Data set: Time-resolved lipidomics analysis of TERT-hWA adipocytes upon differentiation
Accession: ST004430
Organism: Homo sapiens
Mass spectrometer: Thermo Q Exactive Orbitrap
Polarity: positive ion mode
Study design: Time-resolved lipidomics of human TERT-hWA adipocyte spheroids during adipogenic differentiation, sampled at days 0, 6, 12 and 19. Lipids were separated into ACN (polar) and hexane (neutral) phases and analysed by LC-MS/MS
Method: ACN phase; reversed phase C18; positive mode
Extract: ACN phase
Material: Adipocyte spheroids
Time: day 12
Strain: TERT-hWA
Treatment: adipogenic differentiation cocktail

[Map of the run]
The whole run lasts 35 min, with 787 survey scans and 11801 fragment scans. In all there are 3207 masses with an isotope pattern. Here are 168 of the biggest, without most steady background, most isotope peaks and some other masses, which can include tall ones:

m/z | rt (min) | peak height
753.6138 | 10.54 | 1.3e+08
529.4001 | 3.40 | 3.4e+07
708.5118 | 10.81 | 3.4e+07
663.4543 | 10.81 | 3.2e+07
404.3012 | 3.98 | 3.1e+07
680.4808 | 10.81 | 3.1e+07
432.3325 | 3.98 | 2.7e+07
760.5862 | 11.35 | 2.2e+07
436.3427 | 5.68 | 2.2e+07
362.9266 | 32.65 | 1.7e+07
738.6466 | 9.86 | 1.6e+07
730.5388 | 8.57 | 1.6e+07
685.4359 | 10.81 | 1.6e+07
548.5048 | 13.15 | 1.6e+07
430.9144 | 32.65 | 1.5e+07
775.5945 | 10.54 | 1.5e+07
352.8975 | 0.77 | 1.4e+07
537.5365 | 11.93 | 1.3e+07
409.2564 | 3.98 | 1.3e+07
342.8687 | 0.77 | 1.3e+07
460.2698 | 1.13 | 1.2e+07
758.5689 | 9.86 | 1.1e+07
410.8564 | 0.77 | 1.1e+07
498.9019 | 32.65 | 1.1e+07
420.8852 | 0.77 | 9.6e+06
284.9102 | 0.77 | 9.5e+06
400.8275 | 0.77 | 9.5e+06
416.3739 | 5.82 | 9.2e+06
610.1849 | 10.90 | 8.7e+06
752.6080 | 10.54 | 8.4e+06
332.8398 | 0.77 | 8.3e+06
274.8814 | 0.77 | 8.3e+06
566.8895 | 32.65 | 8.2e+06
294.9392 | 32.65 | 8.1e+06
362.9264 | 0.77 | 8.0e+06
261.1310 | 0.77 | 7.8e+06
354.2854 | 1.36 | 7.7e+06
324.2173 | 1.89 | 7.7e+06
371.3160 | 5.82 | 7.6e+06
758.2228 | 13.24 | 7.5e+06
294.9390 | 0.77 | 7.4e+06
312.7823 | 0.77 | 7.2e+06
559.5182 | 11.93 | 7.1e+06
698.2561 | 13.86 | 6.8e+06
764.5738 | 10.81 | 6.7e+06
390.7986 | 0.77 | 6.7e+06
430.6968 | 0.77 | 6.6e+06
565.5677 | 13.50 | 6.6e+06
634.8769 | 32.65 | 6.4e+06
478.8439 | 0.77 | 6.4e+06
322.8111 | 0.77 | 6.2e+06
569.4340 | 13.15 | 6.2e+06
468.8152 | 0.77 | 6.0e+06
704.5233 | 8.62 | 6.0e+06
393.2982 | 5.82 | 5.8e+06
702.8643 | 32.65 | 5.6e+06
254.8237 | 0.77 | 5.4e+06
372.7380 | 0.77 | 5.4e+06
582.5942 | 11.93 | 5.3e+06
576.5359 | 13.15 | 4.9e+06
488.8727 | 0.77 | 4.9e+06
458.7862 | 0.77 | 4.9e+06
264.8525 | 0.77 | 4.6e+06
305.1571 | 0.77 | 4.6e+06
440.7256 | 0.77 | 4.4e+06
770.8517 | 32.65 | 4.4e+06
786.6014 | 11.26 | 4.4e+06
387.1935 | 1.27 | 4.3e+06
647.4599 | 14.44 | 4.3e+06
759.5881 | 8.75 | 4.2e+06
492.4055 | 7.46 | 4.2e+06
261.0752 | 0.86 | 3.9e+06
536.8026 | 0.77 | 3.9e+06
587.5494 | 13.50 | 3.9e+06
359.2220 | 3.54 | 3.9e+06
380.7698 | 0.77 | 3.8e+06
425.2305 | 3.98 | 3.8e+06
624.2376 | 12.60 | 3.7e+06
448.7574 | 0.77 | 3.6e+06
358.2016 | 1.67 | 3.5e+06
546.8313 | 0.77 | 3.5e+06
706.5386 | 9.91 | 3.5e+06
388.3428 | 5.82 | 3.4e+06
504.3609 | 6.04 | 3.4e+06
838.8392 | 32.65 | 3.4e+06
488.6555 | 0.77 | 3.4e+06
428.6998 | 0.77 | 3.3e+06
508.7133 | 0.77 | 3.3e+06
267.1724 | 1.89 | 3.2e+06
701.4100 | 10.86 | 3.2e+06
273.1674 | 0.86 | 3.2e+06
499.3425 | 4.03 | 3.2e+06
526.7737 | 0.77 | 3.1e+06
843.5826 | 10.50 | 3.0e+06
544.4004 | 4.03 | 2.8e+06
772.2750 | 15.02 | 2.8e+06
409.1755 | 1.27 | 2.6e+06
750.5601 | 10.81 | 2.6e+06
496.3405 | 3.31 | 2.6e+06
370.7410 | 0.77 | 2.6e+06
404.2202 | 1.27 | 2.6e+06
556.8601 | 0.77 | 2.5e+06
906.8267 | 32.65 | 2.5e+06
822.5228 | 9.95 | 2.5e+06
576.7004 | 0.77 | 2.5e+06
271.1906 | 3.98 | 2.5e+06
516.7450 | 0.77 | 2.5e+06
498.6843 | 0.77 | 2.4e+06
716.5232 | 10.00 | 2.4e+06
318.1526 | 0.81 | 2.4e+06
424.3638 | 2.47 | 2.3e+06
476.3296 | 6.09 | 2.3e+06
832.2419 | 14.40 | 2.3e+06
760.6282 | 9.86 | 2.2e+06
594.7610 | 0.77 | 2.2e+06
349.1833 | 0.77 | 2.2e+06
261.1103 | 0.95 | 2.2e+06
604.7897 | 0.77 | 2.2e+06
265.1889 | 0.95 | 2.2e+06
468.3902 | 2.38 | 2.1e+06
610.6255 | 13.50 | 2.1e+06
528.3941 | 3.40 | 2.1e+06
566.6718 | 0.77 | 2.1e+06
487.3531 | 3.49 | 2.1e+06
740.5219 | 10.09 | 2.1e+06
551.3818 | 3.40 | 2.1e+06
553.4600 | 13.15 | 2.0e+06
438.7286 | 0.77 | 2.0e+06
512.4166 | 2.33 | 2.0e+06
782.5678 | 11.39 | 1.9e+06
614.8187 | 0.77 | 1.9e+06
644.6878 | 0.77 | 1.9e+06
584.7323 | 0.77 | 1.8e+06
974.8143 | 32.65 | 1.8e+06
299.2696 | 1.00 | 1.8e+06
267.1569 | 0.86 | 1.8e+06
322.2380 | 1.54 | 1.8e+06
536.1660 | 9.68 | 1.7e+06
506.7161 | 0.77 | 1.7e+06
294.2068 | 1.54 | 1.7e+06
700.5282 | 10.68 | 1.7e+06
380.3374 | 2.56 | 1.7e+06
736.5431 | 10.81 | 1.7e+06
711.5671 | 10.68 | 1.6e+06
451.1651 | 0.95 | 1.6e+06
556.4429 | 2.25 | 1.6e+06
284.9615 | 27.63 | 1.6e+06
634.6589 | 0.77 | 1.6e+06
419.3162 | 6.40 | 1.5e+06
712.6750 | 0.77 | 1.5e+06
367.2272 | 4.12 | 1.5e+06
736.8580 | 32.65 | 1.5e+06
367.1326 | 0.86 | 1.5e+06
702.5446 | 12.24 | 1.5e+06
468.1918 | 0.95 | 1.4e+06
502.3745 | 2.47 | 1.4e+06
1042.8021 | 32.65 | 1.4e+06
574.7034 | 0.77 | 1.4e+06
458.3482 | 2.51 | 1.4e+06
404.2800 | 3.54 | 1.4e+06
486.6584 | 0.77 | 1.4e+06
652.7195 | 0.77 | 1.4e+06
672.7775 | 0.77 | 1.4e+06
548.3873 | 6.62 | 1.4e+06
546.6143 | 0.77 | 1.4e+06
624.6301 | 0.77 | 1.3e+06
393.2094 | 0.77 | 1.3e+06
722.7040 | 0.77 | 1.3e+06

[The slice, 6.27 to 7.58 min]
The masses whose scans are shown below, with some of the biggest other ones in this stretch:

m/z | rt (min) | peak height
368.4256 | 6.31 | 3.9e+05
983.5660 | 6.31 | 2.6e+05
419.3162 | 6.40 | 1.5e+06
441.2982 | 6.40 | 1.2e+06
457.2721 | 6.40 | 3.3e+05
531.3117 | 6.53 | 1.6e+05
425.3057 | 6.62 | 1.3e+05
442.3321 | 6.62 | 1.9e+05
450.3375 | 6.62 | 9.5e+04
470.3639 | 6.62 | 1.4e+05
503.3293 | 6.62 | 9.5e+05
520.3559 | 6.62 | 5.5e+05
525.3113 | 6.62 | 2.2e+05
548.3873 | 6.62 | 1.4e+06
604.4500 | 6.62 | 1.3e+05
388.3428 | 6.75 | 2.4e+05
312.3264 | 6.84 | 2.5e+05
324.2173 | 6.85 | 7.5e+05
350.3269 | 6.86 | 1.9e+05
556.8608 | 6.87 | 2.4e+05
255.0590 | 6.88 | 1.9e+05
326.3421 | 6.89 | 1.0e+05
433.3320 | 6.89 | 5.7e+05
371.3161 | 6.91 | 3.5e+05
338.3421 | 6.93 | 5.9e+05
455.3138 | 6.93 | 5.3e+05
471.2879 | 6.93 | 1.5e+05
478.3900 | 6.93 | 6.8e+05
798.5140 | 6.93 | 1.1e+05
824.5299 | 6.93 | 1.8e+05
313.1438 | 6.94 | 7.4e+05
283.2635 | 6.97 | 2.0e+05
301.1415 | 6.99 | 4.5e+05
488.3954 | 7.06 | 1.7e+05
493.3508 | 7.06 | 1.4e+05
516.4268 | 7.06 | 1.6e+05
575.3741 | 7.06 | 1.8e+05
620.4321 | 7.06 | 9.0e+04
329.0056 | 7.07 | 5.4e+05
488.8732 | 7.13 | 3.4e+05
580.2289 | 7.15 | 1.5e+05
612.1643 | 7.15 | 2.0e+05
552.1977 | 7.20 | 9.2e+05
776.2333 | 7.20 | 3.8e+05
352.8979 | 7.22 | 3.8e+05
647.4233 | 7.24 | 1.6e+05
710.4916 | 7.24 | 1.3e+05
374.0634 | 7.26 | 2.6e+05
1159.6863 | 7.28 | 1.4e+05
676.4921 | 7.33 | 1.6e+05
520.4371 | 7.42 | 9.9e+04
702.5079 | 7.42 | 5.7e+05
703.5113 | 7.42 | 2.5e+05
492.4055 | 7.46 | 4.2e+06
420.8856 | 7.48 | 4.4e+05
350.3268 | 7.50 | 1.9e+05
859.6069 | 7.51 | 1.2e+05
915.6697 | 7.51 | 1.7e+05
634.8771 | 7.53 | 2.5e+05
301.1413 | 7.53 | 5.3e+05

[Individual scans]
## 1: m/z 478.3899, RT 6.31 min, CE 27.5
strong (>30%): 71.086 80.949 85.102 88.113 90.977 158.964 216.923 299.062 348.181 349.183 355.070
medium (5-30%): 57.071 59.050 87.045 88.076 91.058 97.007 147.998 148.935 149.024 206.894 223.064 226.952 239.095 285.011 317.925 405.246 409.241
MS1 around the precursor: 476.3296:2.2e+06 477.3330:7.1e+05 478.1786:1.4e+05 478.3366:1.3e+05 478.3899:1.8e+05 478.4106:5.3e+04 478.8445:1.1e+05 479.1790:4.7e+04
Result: Best ion formula, uncertain: C29H52NO4+. Much of the strong signal is not assigned to this ion. The spectrum may be mixed.

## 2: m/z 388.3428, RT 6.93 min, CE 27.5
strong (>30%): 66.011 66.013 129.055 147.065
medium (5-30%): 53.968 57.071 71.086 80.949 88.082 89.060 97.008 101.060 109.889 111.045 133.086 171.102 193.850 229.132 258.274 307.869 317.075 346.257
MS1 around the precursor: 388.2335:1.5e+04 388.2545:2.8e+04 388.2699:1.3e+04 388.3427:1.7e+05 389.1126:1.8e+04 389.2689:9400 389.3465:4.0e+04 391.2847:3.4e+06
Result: [M+NH4]+ of C22H42O4; a weak lead is Di(2-ethylhexyl) adipate, CCCCC(CC)COC(=O)CCCCC(=O)OCC(CC)CCCC or something close to it. Likely class: Fatty Acyls.
Ranked candidates for C22H42O4 [M+NH4]+:
Di(2-ethylhexyl) adipate, CCCCC(CC)COC(=O)CCCCC(=O)OCC(CC)CCCC, p=0.46
dioctan-2-yl hexanedioate, CCCCCCC(C)OC(=O)CCCCC(=O)OC(C)CCCCCC, p=0.05
Dioctyl adipate, CCCCCCCCOC(=O)CCCCC(=O)OCCCCCCCC, p=0.03
other, p=0.46
Peak formulas, by exact mass:
171.102 C9H15O3+
147.065 C6H11O4+
129.055 C6H9O3+
111.045 C6H7O2+
101.060 C5H9O2+
71.086 C5H11+
66.011 C4H2O+•
57.071 C4H9+

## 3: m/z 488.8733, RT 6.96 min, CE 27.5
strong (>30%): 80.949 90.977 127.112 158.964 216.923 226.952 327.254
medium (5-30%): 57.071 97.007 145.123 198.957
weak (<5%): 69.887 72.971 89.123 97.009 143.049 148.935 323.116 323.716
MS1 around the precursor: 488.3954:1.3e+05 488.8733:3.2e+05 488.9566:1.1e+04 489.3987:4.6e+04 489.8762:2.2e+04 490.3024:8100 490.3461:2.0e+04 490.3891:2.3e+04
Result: Reads as inorganic or metal-containing ion.

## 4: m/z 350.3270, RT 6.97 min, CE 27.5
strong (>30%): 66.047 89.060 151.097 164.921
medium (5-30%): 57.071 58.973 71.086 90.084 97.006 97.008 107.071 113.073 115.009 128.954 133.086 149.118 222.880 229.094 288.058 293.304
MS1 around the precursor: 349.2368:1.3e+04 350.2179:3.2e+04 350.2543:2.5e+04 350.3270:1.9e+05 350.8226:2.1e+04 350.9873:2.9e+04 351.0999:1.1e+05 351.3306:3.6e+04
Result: Ion C19H44NO4+, likely [M+NH4]+ of C19H40O4; structure open. Likely class: Organooxygen compounds.
Ranked candidates for C19H40O4 [M+NH4]+:
2-[2-(2-tridecoxyethoxy)ethoxy]ethanol, CCCCCCCCCCCCCOCCOCCOCCO, p=0.49
2-[2-(2-tridecan-2-yloxyethoxy)ethoxy]ethanol, CCCCCCCCCCCC(C)OCCOCCOCCO, p=0.05
other, p=0.46
Peak formulas, by exact mass:
151.097 C6H15O4+
149.118 C7H17O3+
107.071 C4H11O3+
71.086 C5H11+
57.071 C4H9+

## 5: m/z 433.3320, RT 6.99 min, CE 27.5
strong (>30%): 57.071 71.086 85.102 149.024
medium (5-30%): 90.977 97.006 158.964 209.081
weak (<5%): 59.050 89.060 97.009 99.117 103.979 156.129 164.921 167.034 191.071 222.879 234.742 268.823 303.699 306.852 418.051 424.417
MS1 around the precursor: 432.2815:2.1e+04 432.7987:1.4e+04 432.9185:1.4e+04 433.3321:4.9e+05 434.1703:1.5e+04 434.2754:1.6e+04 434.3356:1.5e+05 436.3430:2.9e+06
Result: Ion C27H45O4+, likely [M+H]+ of C27H44O4; structure open.
Ranked candidates for C27H44O4 [M+H]+:
CC(C)CCCCCCCOC(=O)c1ccccc1C(=O)OCCCCCCC(C)C, p=0.14
2-O-decyl 1-O-nonyl benzene-1,2-dicarboxylate, CCCCCCCCCCOC(=O)c1ccccc1C(=O)OCCCCCCCCC, p=0.09
other, p=0.77
Peak formulas, by exact mass:
209.081 C11H13O4+
149.024 C8H5O3+
85.102 C6H13+
71.086 C5H11+
57.071 C4H9+

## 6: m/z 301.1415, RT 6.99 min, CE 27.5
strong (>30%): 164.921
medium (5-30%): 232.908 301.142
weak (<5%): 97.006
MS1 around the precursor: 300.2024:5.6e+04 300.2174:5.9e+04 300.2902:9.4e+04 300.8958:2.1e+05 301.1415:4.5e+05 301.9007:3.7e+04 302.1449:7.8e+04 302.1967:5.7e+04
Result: Composition C16H22NaO4+; not identified further. Another ion of the same compound would help confirm this. Much of the strong signal is not assigned to this ion.

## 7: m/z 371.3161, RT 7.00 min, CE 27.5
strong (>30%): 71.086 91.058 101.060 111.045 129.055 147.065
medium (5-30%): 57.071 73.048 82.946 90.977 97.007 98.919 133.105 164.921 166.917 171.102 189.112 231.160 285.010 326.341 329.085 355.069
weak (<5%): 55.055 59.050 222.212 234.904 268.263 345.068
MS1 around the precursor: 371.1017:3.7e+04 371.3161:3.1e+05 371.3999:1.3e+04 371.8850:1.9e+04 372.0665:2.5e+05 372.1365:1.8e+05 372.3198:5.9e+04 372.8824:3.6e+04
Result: Likely Di(2-ethylhexyl) adipate, CCCCC(CC)COC(=O)CCCCC(=O)OCC(CC)CCCC (C22H42O4, [M+H]+).
Ranked candidates for C22H42O4 [M+H]+:
Di(2-ethylhexyl) adipate, CCCCC(CC)COC(=O)CCCCC(=O)OCC(CC)CCCC, p=0.85
other, p=0.15
Peak formulas, by exact mass:
231.160 C12H23O4+
189.112 C9H17O4+
171.102 C9H15O3+
147.065 C6H11O4+
129.055 C6H9O3+
111.045 C6H7O2+
101.060 C5H9O2+
71.086 C5H11+
59.050 C3H7O+
57.071 C4H9+ (piece *CCCC)
55.055 C4H7+

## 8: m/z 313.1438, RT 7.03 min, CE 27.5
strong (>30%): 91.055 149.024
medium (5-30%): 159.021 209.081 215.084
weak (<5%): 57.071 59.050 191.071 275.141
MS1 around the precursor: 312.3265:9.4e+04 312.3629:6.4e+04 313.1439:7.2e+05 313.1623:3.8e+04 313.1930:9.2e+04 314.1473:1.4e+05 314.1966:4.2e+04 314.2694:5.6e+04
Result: Likely Benzyl butyl phthalate, CCCCOC(=O)c1ccccc1C(=O)OCc1ccccc1 or a close isomer (C19H20O4, [M+H]+).
Peak formulas, by exact mass:
209.081 C11H13O4+
191.071 C11H11O3+
149.024 C8H5O3+
91.055 C7H7+

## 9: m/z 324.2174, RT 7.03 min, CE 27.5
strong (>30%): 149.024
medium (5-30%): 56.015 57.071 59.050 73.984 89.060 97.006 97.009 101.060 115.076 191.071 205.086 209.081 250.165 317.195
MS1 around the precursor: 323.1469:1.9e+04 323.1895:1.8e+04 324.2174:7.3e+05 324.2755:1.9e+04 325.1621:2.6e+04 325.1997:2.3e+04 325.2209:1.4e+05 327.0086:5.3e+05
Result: Ion C18H30NO4+, likely [M+NH4]+ of C18H26O4; structure open.
Ranked candidates for C18H26O4 [M+NH4]+:
2-O-heptyl 1-O-propyl benzene-1,2-dicarboxylate, CCCCCCCOC(=O)c1ccccc1C(=O)OCCC, p=0.16
CCCOC(=O)c1ccccc1C(=O)OC(C(C)C)C(C)C, p=0.06
4-O-heptyl 1-O-propyl benzene-1,4-dicarboxylate, CCCCCCCOC(=O)c1ccc(C(=O)OCCC)cc1, p=0.05
3-O-heptyl 1-O-propyl benzene-1,3-dicarboxylate, CCCCCCCOC(=O)c1cccc(C(=O)OCCC)c1, p=0.03
other, p=0.70
Peak formulas, by exact mass:
209.081 C11H13O4+
149.024 C8H5O3+
115.076 C6H11O2+
101.060 C5H9O2+
59.050 C3H7O+
57.071 C4H9+

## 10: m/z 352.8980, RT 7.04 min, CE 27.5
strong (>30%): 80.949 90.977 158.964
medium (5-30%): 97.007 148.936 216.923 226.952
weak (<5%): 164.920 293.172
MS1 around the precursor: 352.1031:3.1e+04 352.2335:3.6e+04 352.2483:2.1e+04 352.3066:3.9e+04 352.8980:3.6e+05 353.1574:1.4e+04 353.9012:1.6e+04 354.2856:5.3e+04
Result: Reads as inorganic or metal-containing ion.

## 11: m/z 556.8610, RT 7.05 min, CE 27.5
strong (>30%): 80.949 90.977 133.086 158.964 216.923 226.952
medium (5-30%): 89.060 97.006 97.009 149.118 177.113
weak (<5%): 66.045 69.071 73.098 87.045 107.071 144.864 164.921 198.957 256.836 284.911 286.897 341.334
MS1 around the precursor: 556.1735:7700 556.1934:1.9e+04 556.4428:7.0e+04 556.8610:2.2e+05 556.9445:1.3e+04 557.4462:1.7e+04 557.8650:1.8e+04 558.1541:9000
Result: Reads as inorganic or metal-containing ion.

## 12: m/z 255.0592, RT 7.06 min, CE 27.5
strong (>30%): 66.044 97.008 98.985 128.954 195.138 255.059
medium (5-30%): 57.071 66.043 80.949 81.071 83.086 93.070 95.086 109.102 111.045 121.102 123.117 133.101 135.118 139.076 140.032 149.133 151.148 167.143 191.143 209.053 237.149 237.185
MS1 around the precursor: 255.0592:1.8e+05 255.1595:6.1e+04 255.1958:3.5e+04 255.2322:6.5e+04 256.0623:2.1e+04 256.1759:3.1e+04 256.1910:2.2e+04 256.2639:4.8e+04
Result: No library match. Formula: undetermined. The spectrum may be mixed.

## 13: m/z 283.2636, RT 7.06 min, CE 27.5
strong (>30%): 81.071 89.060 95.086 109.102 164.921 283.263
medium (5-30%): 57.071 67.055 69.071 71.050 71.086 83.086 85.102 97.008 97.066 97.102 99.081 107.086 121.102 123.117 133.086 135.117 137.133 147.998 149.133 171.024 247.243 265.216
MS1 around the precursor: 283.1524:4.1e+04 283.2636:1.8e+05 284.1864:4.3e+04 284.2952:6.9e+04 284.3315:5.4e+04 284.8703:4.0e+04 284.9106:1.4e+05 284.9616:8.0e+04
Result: Ion C18H35O2+, likely [M+H]+ of C18H34O2; structure open.
Peak formulas, by exact mass:
283.263 C18H35O2+ precursor
247.243 C18H31+ loss of 2 H2O
149.133 C11H17+
137.133 C10H17+
135.117 C10H15+
123.117 C9H15+
121.102 C9H13+
109.102 C8H13+
107.086 C8H11+
99.081 C6H11O+
97.102 C7H13+
97.066 C6H9O+
95.086 C7H11+
85.102 C6H13+
83.086 C6H11+
81.071 C6H9+
71.086 C5H11+
71.050 C4H7O+
69.071 C5H9+
67.055 C5H7+
57.071 C4H9+

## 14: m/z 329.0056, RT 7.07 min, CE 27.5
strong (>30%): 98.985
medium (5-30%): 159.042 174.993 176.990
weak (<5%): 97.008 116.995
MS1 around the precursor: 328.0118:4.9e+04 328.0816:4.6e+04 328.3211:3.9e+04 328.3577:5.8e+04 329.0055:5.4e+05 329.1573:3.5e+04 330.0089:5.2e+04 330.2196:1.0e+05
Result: Best ion formula, uncertain: C9H19Cl3O4P+. What was isolated is the M+2 isotope of that ion.

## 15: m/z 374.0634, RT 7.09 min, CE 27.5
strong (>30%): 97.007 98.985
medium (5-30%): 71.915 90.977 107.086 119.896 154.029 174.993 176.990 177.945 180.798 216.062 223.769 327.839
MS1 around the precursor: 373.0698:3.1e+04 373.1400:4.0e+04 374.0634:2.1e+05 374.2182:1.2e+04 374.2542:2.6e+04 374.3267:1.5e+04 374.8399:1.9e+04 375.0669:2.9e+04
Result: Reads as inorganic or metal-containing ion. A better scan would help confirm this.

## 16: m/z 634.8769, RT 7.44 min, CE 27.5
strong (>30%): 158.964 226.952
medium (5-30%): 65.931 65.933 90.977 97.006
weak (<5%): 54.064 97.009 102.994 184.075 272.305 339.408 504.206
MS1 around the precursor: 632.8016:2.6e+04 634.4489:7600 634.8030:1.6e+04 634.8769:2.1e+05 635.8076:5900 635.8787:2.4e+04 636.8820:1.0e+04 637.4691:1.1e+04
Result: Reads as salt cluster ion.

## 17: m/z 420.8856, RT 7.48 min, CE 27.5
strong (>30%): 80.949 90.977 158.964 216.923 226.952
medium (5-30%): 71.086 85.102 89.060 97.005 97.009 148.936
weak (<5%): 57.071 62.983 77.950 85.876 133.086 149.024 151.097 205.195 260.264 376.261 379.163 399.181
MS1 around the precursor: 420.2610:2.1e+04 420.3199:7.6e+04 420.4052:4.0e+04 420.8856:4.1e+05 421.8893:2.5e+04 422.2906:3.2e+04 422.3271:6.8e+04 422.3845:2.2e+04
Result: Reads as inorganic or metal-containing ion.

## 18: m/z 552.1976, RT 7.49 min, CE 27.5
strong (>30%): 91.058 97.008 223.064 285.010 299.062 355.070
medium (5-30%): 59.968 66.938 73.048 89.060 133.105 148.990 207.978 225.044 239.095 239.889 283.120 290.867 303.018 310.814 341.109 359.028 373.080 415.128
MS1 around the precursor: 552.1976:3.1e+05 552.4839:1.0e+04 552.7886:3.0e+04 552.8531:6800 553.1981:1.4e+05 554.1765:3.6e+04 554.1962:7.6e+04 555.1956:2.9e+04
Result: Reads as siloxane background ion.

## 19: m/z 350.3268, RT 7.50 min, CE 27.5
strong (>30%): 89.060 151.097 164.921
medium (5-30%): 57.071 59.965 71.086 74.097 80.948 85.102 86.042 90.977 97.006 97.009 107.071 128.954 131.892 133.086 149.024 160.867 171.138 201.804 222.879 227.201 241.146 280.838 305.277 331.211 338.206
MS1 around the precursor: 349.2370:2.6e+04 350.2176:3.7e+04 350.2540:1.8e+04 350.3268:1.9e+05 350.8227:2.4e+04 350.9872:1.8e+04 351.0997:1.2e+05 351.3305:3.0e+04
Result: Ion C19H44NO4+, likely [M+NH4]+ of C19H40O4; structure open.
Ranked candidates for C19H40O4 [M+NH4]+:
2-[2-(2-tridecoxyethoxy)ethoxy]ethanol, CCCCCCCCCCCCCOCCOCCOCCO, p=0.49
2-[2-(2-tridecan-2-yloxyethoxy)ethoxy]ethanol, CCCCCCCCCCCC(C)OCCOCCOCCO, p=0.05
other, p=0.46
Peak formulas, by exact mass:
171.138 C10H19O2+
151.097 C6H15O4+
107.071 C4H11O3+
85.102 C6H13+
71.086 C5H11+
57.071 C4H9+

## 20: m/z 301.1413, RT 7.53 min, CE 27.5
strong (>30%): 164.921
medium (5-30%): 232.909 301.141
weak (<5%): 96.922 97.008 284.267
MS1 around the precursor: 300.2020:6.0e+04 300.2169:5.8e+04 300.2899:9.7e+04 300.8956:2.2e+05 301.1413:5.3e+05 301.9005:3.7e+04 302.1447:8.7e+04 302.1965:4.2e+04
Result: Composition C16H22NaO4+; not identified further. Another ion of the same compound would help confirm this. Much of the strong signal is not assigned to this ion.

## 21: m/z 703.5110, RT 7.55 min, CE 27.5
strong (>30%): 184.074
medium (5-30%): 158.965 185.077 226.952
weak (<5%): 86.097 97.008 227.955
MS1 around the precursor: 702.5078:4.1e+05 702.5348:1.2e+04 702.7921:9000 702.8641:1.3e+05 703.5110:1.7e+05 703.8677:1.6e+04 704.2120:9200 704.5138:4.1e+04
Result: Likely the lipid PC 30:2 (C38H72NO8P, [M+H]+). What was isolated is the M+1 isotope of that ion.

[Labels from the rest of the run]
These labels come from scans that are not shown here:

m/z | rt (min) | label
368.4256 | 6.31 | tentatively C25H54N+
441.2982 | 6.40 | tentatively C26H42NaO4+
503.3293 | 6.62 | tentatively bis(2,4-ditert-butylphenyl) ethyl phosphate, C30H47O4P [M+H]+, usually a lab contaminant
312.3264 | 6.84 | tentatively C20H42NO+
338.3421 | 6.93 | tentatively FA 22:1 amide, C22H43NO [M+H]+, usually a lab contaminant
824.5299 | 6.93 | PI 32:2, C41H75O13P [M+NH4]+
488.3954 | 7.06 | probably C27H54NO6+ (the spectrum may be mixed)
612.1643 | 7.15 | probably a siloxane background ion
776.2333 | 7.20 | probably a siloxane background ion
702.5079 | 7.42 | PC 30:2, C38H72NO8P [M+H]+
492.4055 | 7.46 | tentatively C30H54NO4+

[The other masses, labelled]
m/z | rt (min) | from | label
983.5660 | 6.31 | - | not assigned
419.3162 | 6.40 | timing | probably [M+H]+ of the molecule that gives 441.2982 (tentatively C26H42O4)
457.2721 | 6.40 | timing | probably [M+K]+ of the molecule that gives 441.2982 (tentatively C26H42O4)
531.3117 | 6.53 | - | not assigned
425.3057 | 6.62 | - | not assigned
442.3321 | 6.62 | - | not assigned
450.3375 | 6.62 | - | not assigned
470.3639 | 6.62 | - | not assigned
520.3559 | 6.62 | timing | probably [M+NH4]+ of the molecule that gives 503.3293 (tentatively bis(2,4-ditert-butylphenyl) ethyl phosphate), usually a lab contaminant
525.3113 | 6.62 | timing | probably [M+Na]+ of the molecule that gives 503.3293 (tentatively bis(2,4-ditert-butylphenyl) ethyl phosphate), usually a lab contaminant
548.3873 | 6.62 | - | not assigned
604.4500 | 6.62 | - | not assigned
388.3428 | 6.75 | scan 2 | tentatively Di(2-ethylhexyl) adipate or an isomer, C22H42O4 [M+NH4]+, usually a lab contaminant
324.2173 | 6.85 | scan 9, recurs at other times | probably C18H26O4 [M+NH4]+ (perhaps background, or a peak's tail)
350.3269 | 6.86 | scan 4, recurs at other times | probably C19H40O4 [M+NH4]+ (perhaps background, or a peak's tail)
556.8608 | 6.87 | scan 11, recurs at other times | probably an inorganic or metal-containing ion (perhaps background, or a peak's tail)
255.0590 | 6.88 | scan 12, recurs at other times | not assigned (perhaps background, or a peak's tail)
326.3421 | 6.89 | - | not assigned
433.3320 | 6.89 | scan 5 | probably C27H44O4 [M+H]+
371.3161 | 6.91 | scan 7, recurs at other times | likely Di(2-ethylhexyl) adipate, C22H42O4 [M+H]+, usually a lab contaminant (perhaps background, or a peak's tail)
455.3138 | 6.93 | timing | probably [M+Na]+ of the molecule that gives 433.3320 (C27H44O4)
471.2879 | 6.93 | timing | probably [M+K]+ of the molecule that gives 433.3320 (C27H44O4)
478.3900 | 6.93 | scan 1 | tentatively C29H52NO4+ (the spectrum may be mixed)
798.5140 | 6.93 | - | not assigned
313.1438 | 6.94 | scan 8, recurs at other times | likely Benzyl butyl phthalate or an isomer, C19H20O4 [M+H]+, usually a lab contaminant (perhaps background, or a peak's tail)
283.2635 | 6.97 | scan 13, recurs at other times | probably C18H34O2 [M+H]+ (perhaps background, or a peak's tail)
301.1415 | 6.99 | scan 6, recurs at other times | probably C16H22NaO4+ (the spectrum may be mixed) (perhaps background, or a peak's tail)
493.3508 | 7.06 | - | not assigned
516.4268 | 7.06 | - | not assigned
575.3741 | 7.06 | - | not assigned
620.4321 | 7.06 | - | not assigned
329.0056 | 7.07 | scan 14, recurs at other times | perhaps an isotope peak of C9H19Cl3O4P+ (perhaps background, or a peak's tail)
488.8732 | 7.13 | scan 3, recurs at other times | probably an inorganic or metal-containing ion (perhaps background, or a peak's tail)
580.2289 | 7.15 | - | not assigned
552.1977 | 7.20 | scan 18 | probably a siloxane background ion
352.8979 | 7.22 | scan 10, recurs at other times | probably an inorganic or metal-containing ion (perhaps background, or a peak's tail)
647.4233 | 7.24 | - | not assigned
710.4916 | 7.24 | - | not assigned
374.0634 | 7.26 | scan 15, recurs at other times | probably an inorganic or metal-containing ion (perhaps background, or a peak's tail)
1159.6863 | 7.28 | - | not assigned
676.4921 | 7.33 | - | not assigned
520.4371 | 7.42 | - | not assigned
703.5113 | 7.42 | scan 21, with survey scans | probably an isotope peak of 702.5079
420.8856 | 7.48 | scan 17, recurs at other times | probably an inorganic or metal-containing ion (perhaps background, or a peak's tail)
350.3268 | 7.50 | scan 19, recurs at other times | probably C19H40O4 [M+NH4]+ (perhaps background, or a peak's tail)
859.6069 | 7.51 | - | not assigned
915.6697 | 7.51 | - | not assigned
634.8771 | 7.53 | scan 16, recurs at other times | probably a salt cluster ion (perhaps background, or a peak's tail)
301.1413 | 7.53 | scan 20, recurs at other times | probably C16H22NaO4+ (the spectrum may be mixed) (perhaps background, or a peak's tail)

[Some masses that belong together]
- At 6.40 min, 3 masses probably come from one molecule, C26H42O4: 441.2982 [M+Na]+, 419.3162 [M+H]+ and 457.2721 [M+K]+.
- At 6.62 min, 3 masses probably come from one molecule, tentatively bis(2,4-ditert-butylphenyl) ethyl phosphate (C30H47O4P), usually a lab contaminant: 503.3293 [M+H]+, 525.3113 [M+Na]+ and 520.3559 [M+NH4]+.
- At 6.89 min, 3 masses probably come from one molecule, C27H44O4: 433.3320 [M+H]+, 455.3138 [M+Na]+ and 471.2879 [M+K]+.